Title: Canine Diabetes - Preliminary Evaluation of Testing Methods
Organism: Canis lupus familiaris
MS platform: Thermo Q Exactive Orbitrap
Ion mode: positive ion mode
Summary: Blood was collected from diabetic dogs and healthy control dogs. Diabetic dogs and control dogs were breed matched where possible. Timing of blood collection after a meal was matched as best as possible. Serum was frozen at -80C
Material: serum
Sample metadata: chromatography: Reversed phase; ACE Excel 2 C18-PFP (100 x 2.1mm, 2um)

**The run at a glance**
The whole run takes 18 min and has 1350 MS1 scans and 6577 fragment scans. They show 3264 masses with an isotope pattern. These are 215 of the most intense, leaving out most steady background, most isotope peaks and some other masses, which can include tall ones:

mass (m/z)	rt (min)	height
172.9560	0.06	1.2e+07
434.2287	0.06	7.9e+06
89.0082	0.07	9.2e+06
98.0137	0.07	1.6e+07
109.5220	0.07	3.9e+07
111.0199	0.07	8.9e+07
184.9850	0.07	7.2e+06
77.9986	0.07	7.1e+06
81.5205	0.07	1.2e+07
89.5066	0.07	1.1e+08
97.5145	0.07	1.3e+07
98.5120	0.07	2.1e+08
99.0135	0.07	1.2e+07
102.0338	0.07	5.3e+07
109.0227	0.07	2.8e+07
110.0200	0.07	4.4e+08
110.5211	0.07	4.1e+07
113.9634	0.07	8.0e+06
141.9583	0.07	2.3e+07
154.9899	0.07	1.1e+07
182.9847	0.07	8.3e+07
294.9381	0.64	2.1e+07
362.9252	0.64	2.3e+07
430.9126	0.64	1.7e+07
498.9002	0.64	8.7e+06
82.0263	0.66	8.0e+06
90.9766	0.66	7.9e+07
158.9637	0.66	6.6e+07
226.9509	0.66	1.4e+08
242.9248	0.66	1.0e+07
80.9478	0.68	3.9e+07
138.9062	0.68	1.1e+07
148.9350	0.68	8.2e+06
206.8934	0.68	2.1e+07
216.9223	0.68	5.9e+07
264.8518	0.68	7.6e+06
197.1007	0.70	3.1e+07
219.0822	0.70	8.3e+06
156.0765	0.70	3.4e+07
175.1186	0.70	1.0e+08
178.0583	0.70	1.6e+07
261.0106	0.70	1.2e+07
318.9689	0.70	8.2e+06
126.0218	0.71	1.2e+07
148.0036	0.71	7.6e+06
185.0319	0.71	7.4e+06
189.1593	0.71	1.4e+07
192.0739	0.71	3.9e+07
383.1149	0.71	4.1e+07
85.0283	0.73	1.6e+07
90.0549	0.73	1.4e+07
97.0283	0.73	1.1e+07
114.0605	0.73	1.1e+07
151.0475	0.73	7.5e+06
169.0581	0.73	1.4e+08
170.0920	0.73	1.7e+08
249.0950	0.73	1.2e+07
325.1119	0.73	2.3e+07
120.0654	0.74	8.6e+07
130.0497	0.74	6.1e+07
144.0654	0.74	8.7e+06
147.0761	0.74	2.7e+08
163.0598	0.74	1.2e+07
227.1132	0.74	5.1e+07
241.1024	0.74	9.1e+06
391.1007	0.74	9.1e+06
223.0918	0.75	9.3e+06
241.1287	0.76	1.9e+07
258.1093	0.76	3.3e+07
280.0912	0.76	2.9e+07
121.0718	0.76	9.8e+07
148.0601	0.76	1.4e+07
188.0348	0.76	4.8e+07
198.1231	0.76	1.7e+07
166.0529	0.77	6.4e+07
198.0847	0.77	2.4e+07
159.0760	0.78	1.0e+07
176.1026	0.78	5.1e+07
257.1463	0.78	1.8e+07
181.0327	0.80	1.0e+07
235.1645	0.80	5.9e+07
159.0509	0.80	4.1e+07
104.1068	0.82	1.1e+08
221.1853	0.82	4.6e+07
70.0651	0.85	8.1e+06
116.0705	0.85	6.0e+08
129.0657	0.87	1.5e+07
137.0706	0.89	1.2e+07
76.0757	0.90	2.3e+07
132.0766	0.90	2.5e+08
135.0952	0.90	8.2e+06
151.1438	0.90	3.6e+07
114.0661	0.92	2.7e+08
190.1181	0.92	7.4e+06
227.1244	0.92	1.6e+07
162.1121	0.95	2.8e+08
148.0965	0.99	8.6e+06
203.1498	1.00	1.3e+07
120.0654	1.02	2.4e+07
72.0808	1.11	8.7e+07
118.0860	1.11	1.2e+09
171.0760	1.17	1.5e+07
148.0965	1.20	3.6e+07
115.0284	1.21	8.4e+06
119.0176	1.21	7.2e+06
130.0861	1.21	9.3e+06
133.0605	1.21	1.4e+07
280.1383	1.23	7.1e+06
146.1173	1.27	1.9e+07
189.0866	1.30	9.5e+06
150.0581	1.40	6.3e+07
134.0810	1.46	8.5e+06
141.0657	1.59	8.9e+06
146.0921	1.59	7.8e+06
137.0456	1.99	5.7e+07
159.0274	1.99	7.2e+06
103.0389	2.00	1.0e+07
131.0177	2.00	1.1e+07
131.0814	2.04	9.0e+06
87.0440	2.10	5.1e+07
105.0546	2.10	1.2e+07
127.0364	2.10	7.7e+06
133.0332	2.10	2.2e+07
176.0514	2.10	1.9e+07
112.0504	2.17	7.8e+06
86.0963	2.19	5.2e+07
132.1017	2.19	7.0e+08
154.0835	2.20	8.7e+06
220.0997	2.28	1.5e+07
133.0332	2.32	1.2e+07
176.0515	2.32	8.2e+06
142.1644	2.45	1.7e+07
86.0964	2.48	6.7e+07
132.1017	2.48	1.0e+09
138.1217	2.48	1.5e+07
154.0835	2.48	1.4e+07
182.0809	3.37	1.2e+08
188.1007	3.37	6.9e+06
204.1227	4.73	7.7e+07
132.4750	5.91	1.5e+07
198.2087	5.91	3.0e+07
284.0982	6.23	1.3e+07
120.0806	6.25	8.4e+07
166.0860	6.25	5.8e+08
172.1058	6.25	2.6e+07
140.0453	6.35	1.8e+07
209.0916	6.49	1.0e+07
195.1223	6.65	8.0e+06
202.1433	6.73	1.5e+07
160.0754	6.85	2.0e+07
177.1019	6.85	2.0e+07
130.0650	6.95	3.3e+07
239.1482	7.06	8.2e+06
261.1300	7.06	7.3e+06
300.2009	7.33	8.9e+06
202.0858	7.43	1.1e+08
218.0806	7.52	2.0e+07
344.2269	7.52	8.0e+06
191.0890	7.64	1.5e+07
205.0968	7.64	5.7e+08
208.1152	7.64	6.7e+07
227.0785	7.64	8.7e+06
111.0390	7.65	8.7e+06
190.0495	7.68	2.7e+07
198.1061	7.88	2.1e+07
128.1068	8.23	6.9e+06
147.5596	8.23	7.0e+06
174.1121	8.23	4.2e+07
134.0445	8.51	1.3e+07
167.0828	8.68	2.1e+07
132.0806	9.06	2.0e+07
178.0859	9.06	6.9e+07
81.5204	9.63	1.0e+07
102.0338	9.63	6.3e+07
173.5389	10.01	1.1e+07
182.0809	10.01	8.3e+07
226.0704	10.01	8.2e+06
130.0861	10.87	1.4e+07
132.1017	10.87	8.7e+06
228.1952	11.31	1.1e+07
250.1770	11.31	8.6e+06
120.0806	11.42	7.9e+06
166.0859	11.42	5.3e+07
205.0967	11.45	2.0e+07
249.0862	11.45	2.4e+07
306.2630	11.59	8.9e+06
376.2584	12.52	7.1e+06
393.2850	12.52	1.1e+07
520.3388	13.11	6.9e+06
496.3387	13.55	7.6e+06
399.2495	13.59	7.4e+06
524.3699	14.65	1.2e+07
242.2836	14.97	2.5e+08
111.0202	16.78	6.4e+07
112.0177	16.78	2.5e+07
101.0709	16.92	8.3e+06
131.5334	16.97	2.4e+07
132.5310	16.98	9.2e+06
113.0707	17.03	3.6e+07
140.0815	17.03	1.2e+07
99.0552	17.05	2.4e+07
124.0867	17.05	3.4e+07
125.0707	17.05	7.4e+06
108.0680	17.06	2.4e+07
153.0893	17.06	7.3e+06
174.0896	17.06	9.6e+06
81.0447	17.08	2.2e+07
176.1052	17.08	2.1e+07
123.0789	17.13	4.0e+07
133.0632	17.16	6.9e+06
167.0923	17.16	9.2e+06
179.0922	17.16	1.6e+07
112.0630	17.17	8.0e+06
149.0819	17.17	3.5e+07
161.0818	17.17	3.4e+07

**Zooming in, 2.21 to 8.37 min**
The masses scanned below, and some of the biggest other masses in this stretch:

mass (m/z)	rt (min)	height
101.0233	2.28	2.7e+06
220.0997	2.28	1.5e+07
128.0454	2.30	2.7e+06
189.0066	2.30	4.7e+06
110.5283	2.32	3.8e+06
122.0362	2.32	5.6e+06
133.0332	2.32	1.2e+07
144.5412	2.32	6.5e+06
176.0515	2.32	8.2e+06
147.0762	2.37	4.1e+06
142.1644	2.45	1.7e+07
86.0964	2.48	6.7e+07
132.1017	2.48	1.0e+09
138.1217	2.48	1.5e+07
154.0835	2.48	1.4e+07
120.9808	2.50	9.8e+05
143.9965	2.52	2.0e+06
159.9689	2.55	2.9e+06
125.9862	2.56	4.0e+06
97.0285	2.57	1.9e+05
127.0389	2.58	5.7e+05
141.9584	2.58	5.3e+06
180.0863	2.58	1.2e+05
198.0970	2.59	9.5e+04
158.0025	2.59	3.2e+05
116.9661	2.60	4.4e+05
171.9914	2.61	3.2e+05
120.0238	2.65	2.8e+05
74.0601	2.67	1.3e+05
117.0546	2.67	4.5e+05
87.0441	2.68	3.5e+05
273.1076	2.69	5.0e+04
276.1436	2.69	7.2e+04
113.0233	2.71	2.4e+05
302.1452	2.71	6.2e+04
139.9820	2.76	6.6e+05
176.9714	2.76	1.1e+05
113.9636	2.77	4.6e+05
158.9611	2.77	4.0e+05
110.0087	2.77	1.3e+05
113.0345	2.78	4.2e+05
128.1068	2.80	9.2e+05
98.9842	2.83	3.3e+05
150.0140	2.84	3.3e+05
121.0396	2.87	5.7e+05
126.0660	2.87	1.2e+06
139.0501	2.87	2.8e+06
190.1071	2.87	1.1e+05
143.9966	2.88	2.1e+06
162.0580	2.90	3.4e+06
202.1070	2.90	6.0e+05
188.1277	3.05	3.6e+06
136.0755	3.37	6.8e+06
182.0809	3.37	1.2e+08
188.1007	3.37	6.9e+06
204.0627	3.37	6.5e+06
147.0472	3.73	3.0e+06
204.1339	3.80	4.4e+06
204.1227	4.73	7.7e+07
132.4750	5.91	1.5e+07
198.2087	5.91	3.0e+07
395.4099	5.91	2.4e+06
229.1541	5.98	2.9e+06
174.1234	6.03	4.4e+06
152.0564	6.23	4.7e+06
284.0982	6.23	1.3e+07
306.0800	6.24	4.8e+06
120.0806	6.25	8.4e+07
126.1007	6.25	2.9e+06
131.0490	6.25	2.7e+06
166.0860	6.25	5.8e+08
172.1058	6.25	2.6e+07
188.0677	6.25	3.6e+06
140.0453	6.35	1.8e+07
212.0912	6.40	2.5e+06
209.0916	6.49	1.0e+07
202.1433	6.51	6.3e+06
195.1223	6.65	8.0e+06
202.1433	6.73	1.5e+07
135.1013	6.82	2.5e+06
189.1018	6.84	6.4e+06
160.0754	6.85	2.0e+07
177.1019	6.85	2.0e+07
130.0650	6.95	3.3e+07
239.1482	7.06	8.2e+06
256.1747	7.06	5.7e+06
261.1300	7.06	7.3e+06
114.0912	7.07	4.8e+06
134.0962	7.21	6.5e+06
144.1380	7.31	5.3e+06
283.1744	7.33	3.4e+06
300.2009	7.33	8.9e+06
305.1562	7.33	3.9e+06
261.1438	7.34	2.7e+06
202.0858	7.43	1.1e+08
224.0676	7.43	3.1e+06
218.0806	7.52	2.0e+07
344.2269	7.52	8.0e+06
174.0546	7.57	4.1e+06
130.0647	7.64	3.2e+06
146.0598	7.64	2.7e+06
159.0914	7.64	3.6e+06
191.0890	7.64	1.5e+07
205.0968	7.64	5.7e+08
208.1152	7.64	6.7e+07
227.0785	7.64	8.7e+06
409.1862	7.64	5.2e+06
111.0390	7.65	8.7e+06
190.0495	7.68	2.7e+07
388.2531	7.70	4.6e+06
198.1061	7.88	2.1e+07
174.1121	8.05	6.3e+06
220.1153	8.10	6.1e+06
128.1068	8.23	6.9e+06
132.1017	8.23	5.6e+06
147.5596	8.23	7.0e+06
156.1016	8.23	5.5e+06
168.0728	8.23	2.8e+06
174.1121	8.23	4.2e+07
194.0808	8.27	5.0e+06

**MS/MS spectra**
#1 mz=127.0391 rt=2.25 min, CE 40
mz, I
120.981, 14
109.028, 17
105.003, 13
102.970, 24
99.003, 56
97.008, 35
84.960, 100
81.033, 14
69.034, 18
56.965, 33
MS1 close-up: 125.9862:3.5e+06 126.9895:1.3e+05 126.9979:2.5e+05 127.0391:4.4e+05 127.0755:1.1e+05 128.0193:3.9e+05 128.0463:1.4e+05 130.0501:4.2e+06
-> Tentative composition C6H7O3+. This spectrum alone may not be enough to confirm it. Some main peaks are unassigned, so the spectrum may be mixed. The spectrum may be mixed.

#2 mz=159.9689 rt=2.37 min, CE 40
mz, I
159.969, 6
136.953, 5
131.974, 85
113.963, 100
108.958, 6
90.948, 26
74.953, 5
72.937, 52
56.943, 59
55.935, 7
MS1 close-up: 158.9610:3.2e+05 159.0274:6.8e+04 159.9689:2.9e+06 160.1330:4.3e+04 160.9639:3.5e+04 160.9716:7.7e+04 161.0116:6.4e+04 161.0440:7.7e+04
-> Reads as inorganic or metal-containing ion.

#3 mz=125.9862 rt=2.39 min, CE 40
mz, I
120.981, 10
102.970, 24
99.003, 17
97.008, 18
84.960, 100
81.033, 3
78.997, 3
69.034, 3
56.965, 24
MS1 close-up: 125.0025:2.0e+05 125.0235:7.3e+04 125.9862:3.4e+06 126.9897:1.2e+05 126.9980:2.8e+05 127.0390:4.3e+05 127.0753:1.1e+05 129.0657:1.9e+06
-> Reads as inorganic or metal-containing ion.

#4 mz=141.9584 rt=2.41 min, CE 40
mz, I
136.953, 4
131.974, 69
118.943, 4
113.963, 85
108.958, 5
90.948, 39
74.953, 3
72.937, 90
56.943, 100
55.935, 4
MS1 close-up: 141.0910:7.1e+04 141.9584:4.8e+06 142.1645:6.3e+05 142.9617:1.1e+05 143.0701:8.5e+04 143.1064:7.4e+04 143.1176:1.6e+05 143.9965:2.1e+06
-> Reads as inorganic or metal-containing ion.

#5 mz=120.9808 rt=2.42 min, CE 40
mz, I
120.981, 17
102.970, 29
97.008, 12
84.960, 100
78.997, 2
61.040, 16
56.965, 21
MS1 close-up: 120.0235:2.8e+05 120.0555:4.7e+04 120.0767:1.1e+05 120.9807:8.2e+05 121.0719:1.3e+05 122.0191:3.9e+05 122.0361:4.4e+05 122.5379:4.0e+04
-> Reads as inorganic or metal-containing ion.

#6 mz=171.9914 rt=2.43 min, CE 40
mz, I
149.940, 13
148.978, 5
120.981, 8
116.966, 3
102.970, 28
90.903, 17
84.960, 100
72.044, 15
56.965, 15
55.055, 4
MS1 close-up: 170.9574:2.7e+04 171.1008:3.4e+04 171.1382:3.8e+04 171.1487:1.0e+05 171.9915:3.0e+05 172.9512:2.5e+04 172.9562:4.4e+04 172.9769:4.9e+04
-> Reads as inorganic or metal-containing ion.

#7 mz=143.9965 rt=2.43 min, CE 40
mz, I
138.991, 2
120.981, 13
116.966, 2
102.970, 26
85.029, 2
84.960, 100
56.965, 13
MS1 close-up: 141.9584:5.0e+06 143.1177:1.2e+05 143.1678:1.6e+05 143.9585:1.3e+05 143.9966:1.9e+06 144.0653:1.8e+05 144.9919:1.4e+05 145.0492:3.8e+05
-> Reads as inorganic or metal-containing ion.

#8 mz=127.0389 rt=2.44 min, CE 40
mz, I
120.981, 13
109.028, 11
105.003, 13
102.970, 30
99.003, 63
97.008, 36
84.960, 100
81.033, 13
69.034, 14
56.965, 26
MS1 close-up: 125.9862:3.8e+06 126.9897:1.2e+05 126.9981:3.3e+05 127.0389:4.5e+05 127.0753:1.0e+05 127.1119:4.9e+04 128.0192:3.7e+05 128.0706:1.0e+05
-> Tentative composition C6H7O3+. Another ion of the same compound would help confirm this. Some main peaks are unassigned, so the spectrum may be mixed. The spectrum may be mixed.

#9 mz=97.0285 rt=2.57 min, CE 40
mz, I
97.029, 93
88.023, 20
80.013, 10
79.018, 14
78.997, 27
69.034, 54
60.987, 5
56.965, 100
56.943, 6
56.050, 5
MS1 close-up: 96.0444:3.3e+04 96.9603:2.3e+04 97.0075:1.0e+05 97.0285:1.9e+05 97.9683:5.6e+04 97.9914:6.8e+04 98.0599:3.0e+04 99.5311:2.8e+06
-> Tentative composition C5H5O2+.

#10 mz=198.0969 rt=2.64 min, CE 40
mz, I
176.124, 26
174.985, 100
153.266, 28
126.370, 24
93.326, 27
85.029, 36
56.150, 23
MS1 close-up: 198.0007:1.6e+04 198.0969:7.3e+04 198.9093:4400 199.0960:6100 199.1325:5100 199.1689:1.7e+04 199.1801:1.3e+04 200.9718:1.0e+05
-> Tentative composition C6H16NO6+. Some main peaks are unassigned, so the spectrum may be mixed.

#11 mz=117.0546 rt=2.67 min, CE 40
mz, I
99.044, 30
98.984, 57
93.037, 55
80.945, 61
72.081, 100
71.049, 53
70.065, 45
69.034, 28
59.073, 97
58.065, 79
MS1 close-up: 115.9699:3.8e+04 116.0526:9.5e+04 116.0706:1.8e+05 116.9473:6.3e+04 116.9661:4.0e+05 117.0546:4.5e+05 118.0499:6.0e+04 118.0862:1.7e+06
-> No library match. No confident formula. Neutral losses: H2O to 99.044, CH2O2 to 71.049. The spectrum may be mixed.

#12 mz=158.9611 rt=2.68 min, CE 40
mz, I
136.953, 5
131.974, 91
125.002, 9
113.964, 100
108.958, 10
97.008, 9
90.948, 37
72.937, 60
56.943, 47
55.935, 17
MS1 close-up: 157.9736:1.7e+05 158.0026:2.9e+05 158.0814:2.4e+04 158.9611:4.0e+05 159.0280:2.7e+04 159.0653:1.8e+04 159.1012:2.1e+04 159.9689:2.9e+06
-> Reads as inorganic or metal-containing ion.

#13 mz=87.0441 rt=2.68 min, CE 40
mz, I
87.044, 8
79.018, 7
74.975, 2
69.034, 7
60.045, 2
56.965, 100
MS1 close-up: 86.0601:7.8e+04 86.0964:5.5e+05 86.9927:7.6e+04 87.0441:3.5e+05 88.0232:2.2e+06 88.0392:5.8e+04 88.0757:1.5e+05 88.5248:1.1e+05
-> Tentative composition C4H7O2+. Some main peaks are unassigned, so the spectrum may be mixed.

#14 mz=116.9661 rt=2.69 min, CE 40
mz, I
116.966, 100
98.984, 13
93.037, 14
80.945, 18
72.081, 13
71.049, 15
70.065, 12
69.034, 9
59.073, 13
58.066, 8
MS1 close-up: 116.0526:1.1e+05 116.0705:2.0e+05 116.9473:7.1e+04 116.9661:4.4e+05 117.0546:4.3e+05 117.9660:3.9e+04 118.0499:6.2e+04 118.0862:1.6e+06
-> Reads as inorganic or metal-containing ion. A better scan would help confirm this. The spectrum may be mixed.

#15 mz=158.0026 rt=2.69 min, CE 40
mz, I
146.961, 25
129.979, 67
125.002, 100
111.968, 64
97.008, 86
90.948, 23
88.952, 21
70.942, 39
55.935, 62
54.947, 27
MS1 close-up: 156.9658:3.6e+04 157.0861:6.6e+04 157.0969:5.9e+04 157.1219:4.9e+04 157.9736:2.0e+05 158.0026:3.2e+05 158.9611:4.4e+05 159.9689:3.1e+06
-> Reads as inorganic or metal-containing ion.

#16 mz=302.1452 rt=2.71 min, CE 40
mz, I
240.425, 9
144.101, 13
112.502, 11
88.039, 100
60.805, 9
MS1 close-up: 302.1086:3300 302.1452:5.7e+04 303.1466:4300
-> Tentative composition C11H20N5O5+. Class: Carboxylic acids and derivatives.
Annotated peaks:
- 144.101 C7H14NO2+
- 88.039 C3H6NO2+

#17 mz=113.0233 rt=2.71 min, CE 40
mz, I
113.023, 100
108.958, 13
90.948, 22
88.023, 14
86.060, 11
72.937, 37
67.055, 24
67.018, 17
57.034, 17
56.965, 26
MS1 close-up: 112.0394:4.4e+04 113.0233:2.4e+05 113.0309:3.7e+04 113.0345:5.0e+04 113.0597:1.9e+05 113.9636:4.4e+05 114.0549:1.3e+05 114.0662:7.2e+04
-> Tentative composition C5H5O3+. This spectrum alone may not be enough to confirm it. Some main peaks are unassigned, so the spectrum may be mixed. The spectrum may be mixed.

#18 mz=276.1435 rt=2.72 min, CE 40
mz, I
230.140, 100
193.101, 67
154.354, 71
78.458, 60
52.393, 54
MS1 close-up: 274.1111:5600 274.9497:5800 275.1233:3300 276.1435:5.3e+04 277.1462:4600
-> Composition C12H22NO6+; not identified further. Another ion of the same compound would help confirm this. Some main peaks are unassigned, so the spectrum may be mixed.

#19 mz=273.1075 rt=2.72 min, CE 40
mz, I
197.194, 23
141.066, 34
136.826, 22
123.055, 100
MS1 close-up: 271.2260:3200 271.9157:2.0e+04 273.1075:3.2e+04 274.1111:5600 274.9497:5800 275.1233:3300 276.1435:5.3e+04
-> Composition C11H17N2O6+; not identified further.
Candidates for C11H16N2O6 [M+H]+, with the chance of each:
- COc1nc(=O)c(C)cn1C1OC(CO)C(O)C1O (12%)
- CCc1cn(C2OC(CO)C(O)C2O)c(=O)[nH]c1=O (7%)
- Cc1c(C)n(C2OC(CO)C(O)C2O)c(=O)[nH]c1=O (5%)
- other (76%)
Annotated peaks:
- 141.066 C6H9N2O2+
- 123.055 C6H7N2O+

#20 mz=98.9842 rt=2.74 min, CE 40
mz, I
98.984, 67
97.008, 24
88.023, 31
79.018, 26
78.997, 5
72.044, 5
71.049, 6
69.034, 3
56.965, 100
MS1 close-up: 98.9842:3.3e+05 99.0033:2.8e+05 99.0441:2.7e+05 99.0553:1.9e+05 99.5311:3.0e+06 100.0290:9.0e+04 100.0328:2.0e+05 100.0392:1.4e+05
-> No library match. No confident formula. The spectrum may be mixed.

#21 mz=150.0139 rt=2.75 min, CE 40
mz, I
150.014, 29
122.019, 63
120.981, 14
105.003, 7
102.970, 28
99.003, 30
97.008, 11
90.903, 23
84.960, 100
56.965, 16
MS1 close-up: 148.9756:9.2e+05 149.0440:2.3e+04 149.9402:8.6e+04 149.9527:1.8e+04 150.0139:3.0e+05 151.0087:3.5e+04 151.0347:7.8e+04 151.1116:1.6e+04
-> Reads as inorganic or metal-containing ion.

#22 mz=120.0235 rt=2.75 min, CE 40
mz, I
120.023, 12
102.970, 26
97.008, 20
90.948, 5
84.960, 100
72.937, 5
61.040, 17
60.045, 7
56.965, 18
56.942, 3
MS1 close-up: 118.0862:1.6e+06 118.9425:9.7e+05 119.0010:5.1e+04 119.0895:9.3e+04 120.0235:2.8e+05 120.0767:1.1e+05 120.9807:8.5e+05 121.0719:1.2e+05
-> Reads as inorganic or metal-containing ion.

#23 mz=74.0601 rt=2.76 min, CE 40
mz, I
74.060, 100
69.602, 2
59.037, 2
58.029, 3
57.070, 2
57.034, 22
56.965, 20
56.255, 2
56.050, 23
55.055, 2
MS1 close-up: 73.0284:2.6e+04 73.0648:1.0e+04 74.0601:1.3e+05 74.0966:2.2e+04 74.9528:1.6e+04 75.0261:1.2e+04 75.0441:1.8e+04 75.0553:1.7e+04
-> Ion C3H8NO+, likely [M+H]+ of C3H7NO; structure open.
Candidates for C3H7NO [M+H]+, with the chance of each:
- Aminoacetone, CC(=O)CN (43%)
- Propanamide, CCC(N)=O (4%)
- 3-Aminopropanal, NCCC=O (3%)
- other (50%)
Annotated peaks:
- 74.060 precursor
- 58.029 C2H4NO+ loss of CH4
- 57.034 C3H5O+ loss of NH3
- 56.050 C3H6N+ loss of H2O

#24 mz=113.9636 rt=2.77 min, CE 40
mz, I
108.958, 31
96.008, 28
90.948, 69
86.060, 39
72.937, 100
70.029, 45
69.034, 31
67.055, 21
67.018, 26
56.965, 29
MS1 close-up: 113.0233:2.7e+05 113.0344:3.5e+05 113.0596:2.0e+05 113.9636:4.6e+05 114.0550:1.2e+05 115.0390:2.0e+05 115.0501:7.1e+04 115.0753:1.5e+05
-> Probably not a sample metabolite as such: iron adduct ion, FeC2H4NO+.

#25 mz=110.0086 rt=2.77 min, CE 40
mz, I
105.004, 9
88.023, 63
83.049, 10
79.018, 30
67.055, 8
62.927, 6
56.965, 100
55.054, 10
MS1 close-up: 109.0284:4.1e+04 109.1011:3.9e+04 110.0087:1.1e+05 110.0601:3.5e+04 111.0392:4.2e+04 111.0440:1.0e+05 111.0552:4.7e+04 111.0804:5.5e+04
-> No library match. No confident formula. The spectrum may be mixed.

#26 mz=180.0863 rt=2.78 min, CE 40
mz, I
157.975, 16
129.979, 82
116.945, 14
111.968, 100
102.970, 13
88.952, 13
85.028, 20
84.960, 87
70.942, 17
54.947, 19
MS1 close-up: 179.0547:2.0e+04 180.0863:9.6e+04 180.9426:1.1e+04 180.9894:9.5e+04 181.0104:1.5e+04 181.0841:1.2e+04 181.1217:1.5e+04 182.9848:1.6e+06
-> Reads as inorganic or metal-containing ion.

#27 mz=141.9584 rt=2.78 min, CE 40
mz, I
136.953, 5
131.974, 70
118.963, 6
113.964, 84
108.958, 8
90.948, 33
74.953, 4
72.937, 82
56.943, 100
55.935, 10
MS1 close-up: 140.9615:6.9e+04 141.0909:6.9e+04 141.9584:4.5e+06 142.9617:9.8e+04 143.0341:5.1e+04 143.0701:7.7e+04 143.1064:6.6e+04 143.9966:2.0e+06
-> Reads as inorganic or metal-containing ion.

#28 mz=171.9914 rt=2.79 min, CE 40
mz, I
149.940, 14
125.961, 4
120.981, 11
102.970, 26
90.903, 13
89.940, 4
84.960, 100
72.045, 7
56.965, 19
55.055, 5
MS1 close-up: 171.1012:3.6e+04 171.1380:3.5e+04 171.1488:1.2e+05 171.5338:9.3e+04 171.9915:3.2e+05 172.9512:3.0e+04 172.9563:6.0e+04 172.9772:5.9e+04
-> Reads as inorganic or metal-containing ion.

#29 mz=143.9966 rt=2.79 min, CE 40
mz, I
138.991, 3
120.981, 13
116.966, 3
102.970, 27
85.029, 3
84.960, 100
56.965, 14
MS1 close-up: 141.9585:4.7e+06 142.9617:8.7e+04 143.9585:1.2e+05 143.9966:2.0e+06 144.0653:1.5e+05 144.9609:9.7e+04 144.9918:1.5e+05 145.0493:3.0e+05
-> Reads as inorganic or metal-containing ion.

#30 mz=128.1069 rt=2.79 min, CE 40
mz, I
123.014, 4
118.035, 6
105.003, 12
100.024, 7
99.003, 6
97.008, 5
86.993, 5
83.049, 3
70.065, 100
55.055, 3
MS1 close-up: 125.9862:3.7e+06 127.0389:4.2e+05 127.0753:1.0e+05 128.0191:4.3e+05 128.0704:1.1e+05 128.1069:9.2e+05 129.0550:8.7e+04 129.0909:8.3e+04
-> Composition C7H14NO+; not identified further.
Annotated peaks:
- 70.065 C4H8N+ loss of C3H6O

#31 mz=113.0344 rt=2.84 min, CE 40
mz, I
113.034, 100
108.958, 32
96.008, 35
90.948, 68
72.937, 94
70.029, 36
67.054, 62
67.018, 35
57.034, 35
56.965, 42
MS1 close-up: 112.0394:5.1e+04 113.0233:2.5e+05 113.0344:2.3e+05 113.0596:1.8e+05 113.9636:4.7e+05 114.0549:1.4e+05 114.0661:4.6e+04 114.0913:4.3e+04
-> Composition C4H5N2O2+; not identified further. The spectrum may be mixed.

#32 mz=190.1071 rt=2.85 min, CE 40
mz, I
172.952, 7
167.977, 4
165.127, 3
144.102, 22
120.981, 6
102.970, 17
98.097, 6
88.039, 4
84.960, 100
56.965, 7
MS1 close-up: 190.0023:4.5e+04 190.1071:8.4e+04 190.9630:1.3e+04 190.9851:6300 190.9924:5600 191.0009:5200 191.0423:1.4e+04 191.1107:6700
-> Tentative composition C8H16NO4+. Some main peaks are unassigned, so the spectrum may be mixed.

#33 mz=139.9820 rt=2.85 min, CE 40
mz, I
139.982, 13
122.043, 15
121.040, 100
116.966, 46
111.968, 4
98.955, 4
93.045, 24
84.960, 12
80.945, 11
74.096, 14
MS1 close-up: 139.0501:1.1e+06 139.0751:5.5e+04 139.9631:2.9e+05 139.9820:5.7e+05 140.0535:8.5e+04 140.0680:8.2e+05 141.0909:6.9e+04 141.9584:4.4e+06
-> Reads as inorganic or metal-containing ion. A better scan would help confirm this. The spectrum may be mixed.

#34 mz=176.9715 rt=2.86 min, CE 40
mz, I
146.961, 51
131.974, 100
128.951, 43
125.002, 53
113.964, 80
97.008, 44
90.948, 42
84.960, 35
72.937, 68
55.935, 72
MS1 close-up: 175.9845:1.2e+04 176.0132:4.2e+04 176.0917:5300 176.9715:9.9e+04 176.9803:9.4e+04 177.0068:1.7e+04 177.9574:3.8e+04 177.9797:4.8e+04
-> Reads as inorganic or metal-containing ion. The spectrum may be mixed.

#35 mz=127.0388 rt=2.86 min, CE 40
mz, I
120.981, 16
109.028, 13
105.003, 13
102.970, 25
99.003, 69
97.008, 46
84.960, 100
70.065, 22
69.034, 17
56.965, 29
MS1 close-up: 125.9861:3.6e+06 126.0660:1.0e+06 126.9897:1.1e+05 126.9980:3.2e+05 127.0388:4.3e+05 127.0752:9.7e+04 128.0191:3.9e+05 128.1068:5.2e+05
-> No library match. No confident formula. The spectrum may be mixed.

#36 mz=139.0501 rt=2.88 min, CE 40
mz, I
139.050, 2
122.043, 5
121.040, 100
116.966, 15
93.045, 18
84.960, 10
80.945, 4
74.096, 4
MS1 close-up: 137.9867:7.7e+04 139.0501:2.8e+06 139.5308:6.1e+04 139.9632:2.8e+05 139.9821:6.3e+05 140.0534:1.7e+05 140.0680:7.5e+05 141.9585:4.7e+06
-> Ion C6H7N2O2+, likely [M+H]+ of C6H6N2O2; structure open.
Annotated peaks:
- 139.050 precursor
- 121.040 C6H5N2O+ loss of H2O
- 93.045 C5H5N2+ loss of CH2O2

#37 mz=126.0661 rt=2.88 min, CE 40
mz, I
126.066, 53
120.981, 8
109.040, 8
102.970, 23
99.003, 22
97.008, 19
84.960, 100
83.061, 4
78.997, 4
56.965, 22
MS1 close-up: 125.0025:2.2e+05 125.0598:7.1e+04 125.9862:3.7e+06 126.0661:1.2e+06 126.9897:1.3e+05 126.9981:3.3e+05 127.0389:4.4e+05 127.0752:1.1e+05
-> Tentative composition C5H8N3O+. Some main peaks are unassigned, so the spectrum may be mixed. The spectrum may be mixed.

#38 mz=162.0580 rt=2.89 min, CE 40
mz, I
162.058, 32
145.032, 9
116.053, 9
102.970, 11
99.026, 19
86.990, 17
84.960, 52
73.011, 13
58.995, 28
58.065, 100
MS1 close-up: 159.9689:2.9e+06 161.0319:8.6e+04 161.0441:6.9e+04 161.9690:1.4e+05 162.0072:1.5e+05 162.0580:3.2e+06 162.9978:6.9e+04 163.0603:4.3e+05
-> Ion C6H12NO2S+, likely [M+H]+ of C6H11NO2S; structure open. Class: Carboxylic acids and derivatives.
Candidates for C6H11NO2S [M+H]+, with the chance of each:
- 2-ethyl-1,3-thiazolidine-4-carboxylic acid, CCC1NC(C(=O)O)CS1 (21%)
- CC1(C)NC(C(=O)O)CS1 (20%)
- other (59%)
Annotated peaks:
- 162.058 precursor
- 145.032 C6H9O2S+ loss of NH3
- 116.053 C5H10NS+ loss of CH2O2
- 99.026 C5H7S+ loss of CH5NO2
- 86.990 C3H3OS+ loss of C3H9NO
- 73.011 C3H5S+ loss of C3H7NO2
- 58.995 C2H3S+
- 58.065 C3H8N+

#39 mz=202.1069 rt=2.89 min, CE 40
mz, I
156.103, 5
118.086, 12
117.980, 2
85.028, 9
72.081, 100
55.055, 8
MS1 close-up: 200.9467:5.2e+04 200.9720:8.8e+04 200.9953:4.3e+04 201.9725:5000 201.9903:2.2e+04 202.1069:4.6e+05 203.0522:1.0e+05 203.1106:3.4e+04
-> Composition C9H16NO4+; not identified further. Class: Carboxylic acids and derivatives.
Annotated peaks:
- 156.103 C8H14NO2+ loss of CH2O2
- 118.086 C5H12NO2+ loss of C4H4O2
- 85.028 C4H5O2+
- 72.081 C4H10N+
- 55.055 C4H7+

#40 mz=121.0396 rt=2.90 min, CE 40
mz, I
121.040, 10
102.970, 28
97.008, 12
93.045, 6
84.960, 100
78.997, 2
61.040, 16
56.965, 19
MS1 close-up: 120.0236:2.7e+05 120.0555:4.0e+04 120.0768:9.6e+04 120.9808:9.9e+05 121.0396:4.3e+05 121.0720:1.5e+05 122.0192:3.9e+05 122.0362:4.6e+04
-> Appears at about the same time as scan 36, whose fragments include this mass, so it may be a piece formed before the scan. Going by this scan only: Tentative composition C6H5N2O+. Some main peaks are unassigned, so the spectrum may be mixed. The spectrum may be mixed.

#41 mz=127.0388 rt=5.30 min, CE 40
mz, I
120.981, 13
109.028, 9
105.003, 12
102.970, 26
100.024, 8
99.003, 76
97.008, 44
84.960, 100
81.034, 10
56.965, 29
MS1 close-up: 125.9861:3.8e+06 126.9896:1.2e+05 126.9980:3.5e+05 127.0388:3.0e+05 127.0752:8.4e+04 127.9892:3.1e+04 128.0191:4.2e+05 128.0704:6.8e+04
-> Tentative composition C6H7O3+. Another ion of the same compound would help confirm this. Some main peaks are unassigned, so the spectrum may be mixed. The spectrum may be mixed.

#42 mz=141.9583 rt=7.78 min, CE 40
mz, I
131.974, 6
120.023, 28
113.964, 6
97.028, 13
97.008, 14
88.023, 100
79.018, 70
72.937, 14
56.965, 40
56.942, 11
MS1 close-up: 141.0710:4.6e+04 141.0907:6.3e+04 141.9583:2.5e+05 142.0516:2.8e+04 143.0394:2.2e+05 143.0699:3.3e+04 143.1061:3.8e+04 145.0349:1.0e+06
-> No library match. No confident formula.

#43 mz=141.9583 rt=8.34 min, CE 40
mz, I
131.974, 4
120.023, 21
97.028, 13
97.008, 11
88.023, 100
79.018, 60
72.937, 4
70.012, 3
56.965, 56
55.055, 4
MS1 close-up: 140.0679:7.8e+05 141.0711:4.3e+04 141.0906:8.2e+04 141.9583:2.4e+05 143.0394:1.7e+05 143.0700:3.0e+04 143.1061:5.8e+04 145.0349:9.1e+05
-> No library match. No confident formula.

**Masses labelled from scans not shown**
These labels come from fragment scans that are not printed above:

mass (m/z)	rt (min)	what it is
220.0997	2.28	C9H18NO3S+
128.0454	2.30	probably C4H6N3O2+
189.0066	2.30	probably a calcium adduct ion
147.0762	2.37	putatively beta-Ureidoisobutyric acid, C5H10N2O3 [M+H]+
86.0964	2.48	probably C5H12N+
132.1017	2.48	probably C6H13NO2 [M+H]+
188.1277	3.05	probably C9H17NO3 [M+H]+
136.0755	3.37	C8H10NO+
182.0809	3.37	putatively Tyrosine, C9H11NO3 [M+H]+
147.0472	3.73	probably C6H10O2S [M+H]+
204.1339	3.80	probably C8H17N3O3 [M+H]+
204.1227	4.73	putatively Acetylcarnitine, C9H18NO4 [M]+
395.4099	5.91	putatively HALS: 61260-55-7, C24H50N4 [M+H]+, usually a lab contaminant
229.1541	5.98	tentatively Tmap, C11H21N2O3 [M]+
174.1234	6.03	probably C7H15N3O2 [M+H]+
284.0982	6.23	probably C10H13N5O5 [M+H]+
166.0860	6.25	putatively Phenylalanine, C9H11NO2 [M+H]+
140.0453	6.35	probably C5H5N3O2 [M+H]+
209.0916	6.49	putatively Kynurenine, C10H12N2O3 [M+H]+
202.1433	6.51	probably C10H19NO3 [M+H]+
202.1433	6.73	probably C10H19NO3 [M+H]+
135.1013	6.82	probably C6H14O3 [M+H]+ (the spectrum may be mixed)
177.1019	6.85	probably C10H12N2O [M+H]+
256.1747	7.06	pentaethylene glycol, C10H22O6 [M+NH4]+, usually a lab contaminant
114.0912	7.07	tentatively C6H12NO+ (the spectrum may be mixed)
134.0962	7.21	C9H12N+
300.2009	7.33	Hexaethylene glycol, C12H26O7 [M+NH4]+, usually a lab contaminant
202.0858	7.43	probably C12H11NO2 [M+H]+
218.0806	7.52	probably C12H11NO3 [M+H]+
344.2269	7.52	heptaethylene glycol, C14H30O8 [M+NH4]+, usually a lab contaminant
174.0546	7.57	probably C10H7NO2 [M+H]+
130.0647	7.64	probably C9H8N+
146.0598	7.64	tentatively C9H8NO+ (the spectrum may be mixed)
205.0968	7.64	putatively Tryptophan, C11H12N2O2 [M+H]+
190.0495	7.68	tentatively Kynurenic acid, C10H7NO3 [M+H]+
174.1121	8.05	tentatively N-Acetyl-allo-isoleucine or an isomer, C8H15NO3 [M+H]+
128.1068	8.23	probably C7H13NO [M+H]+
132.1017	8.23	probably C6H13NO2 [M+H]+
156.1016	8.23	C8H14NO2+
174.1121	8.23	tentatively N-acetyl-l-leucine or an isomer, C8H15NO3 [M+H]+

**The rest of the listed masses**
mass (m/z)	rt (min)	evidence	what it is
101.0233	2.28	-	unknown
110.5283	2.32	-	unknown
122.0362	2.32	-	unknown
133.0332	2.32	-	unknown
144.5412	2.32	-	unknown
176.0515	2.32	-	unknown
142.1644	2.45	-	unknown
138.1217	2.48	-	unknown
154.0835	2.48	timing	probably [M+Na]+ of the molecule that gives 132.1017 (C6H13NO2)
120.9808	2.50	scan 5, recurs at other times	probably an inorganic or metal-containing ion (perhaps background, or a peak's tail)
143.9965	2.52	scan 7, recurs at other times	probably an inorganic or metal-containing ion (perhaps background, or a peak's tail)
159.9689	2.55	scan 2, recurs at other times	probably an inorganic or metal-containing ion (perhaps background, or a peak's tail)
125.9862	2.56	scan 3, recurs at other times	probably an inorganic or metal-containing ion (perhaps background, or a peak's tail)
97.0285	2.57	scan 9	tentatively C5H5O2+
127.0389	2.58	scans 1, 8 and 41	tentatively C6H7O3+ (the spectrum may be mixed)
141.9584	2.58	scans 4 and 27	probably an inorganic or metal-containing ion
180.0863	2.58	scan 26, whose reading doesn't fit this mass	unknown
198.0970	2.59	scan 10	tentatively C6H16NO6+ (the spectrum may be mixed)
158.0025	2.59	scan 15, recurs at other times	probably an inorganic or metal-containing ion (perhaps background, or a peak's tail)
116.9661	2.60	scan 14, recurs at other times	probably an inorganic or metal-containing ion (perhaps background, or a peak's tail)
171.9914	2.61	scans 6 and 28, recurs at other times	probably an inorganic or metal-containing ion (perhaps background, or a peak's tail)
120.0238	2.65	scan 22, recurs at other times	probably an inorganic or metal-containing ion (perhaps background, or a peak's tail)
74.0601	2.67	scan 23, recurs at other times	probably C3H7NO [M+H]+ (perhaps background, or a peak's tail)
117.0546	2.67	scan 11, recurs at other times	unknown (perhaps background, or a peak's tail)
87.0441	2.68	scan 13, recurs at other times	tentatively C4H7O2+ (the spectrum may be mixed) (perhaps background, or a peak's tail)
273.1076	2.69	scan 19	C11H17N2O6+
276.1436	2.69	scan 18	probably C12H22NO6+ (the spectrum may be mixed)
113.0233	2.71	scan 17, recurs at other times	tentatively C5H5O3+ (the spectrum may be mixed) (perhaps background, or a peak's tail)
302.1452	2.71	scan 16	tentatively C11H20N5O5+
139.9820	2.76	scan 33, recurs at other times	probably an inorganic or metal-containing ion (perhaps background, or a peak's tail)
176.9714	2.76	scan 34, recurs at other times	probably an inorganic or metal-containing ion (perhaps background, or a peak's tail)
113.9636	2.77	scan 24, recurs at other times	probably an iron adduct ion (perhaps background, or a peak's tail)
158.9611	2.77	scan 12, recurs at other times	probably an inorganic or metal-containing ion (perhaps background, or a peak's tail)
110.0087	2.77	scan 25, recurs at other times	unknown (perhaps background, or a peak's tail)
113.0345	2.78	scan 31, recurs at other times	probably C4H5N2O2+ (the spectrum may be mixed) (perhaps background, or a peak's tail)
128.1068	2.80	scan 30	C7H14NO+
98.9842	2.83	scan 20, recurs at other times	unknown (perhaps background, or a peak's tail)
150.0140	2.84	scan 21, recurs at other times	probably an inorganic or metal-containing ion (perhaps background, or a peak's tail)
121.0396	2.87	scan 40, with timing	C6H5N2O+, probably an in-source fragment of the molecule that gives 139.0501 (C6H6N2O2)
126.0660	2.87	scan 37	tentatively C5H8N3O+ (the spectrum may be mixed)
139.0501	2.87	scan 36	probably C6H6N2O2 [M+H]+
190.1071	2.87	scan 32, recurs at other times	tentatively C8H16NO4+ (the spectrum may be mixed) (perhaps background, or a peak's tail)
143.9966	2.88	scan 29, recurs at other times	probably an inorganic or metal-containing ion (perhaps background, or a peak's tail)
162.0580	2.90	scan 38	probably C6H11NO2S [M+H]+
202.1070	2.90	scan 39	C9H16NO4+
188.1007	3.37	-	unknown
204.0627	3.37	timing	probably [M+Na]+ of the molecule that gives 182.0809 (putatively Tyrosine)
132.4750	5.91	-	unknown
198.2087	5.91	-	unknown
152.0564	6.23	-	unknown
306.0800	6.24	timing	probably [M+Na]+ of the molecule that gives 284.0982 (C10H13N5O5)
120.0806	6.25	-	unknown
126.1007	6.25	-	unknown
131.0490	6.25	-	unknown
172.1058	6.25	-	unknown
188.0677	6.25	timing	probably [M+Na]+ of the molecule that gives 166.0860 (putatively Phenylalanine)
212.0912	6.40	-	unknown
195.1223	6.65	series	likely a PEG-type polymer or detergent, in a series with steps of C2H4O
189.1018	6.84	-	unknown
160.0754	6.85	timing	probably [M+H-NH3]+ of the molecule that gives 177.1019 (C10H12N2O)
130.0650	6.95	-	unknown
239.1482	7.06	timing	probably [M+H]+ of the molecule that gives 256.1747 (pentaethylene glycol), usually a lab contaminant
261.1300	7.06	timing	probably [M+Na]+ of the molecule that gives 256.1747 (pentaethylene glycol), usually a lab contaminant
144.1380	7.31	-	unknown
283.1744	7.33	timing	probably [M+H]+ of the molecule that gives 300.2009 (Hexaethylene glycol), usually a lab contaminant
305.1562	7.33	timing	probably [M+Na]+ of the molecule that gives 300.2009 (Hexaethylene glycol), usually a lab contaminant
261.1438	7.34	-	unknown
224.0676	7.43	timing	probably [M+Na]+ of the molecule that gives 202.0858 (C12H11NO2)
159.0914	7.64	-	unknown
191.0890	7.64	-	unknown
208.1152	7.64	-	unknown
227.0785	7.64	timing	probably [M+Na]+ of the molecule that gives 205.0968 (putatively Tryptophan)
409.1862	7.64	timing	probably [2M+H]+ of the molecule that gives 205.0968 (putatively Tryptophan)
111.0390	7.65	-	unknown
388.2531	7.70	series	likely a PEG-type polymer or detergent, in a series with steps of C2H4O
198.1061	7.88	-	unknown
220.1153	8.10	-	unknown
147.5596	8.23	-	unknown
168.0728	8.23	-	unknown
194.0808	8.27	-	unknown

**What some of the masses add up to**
- At 2.48 min, 2 masses probably come from one molecule, C6H13NO2: 132.1017 [M+H]+ and 154.0835 [M+Na]+.
- At 2.87 min, 2 masses probably come from one molecule, C6H6N2O2: 139.0501 [M+H]+ and 121.0396 fragment.
- At 3.37 min, 2 masses probably come from one molecule, putatively Tyrosine (C9H11NO3): 182.0809 [M+H]+ and 204.0627 [M+Na]+.
- At 6.23 min, 2 masses probably come from one molecule, C10H13N5O5: 284.0982 [M+H]+ and 306.0800 [M+Na]+.
- At 6.25 min, 2 masses probably come from one molecule, putatively Phenylalanine (C9H11NO2): 166.0860 [M+H]+ and 188.0677 [M+Na]+.
- At 6.85 min, 2 masses probably come from one molecule, C10H12N2O: 177.1019 [M+H]+ and 160.0754 [M+H-NH3]+.
- At 7.06 min, 3 masses probably come from one molecule, pentaethylene glycol (C10H22O6), usually a lab contaminant: 256.1747 [M+NH4]+, 239.1482 [M+H]+ and 261.1300 [M+Na]+.
- At 7.33 min, 3 masses probably come from one molecule, Hexaethylene glycol (C12H26O7), usually a lab contaminant: 300.2009 [M+NH4]+, 283.1744 [M+H]+ and 305.1562 [M+Na]+.
- At 7.43 min, 2 masses probably come from one molecule, C12H11NO2: 202.0858 [M+H]+ and 224.0676 [M+Na]+.
- At 7.64 min, 3 masses probably come from one molecule, putatively Tryptophan (C11H12N2O2): 205.0968 [M+H]+, 227.0785 [M+Na]+ and 409.1862 [2M+H]+.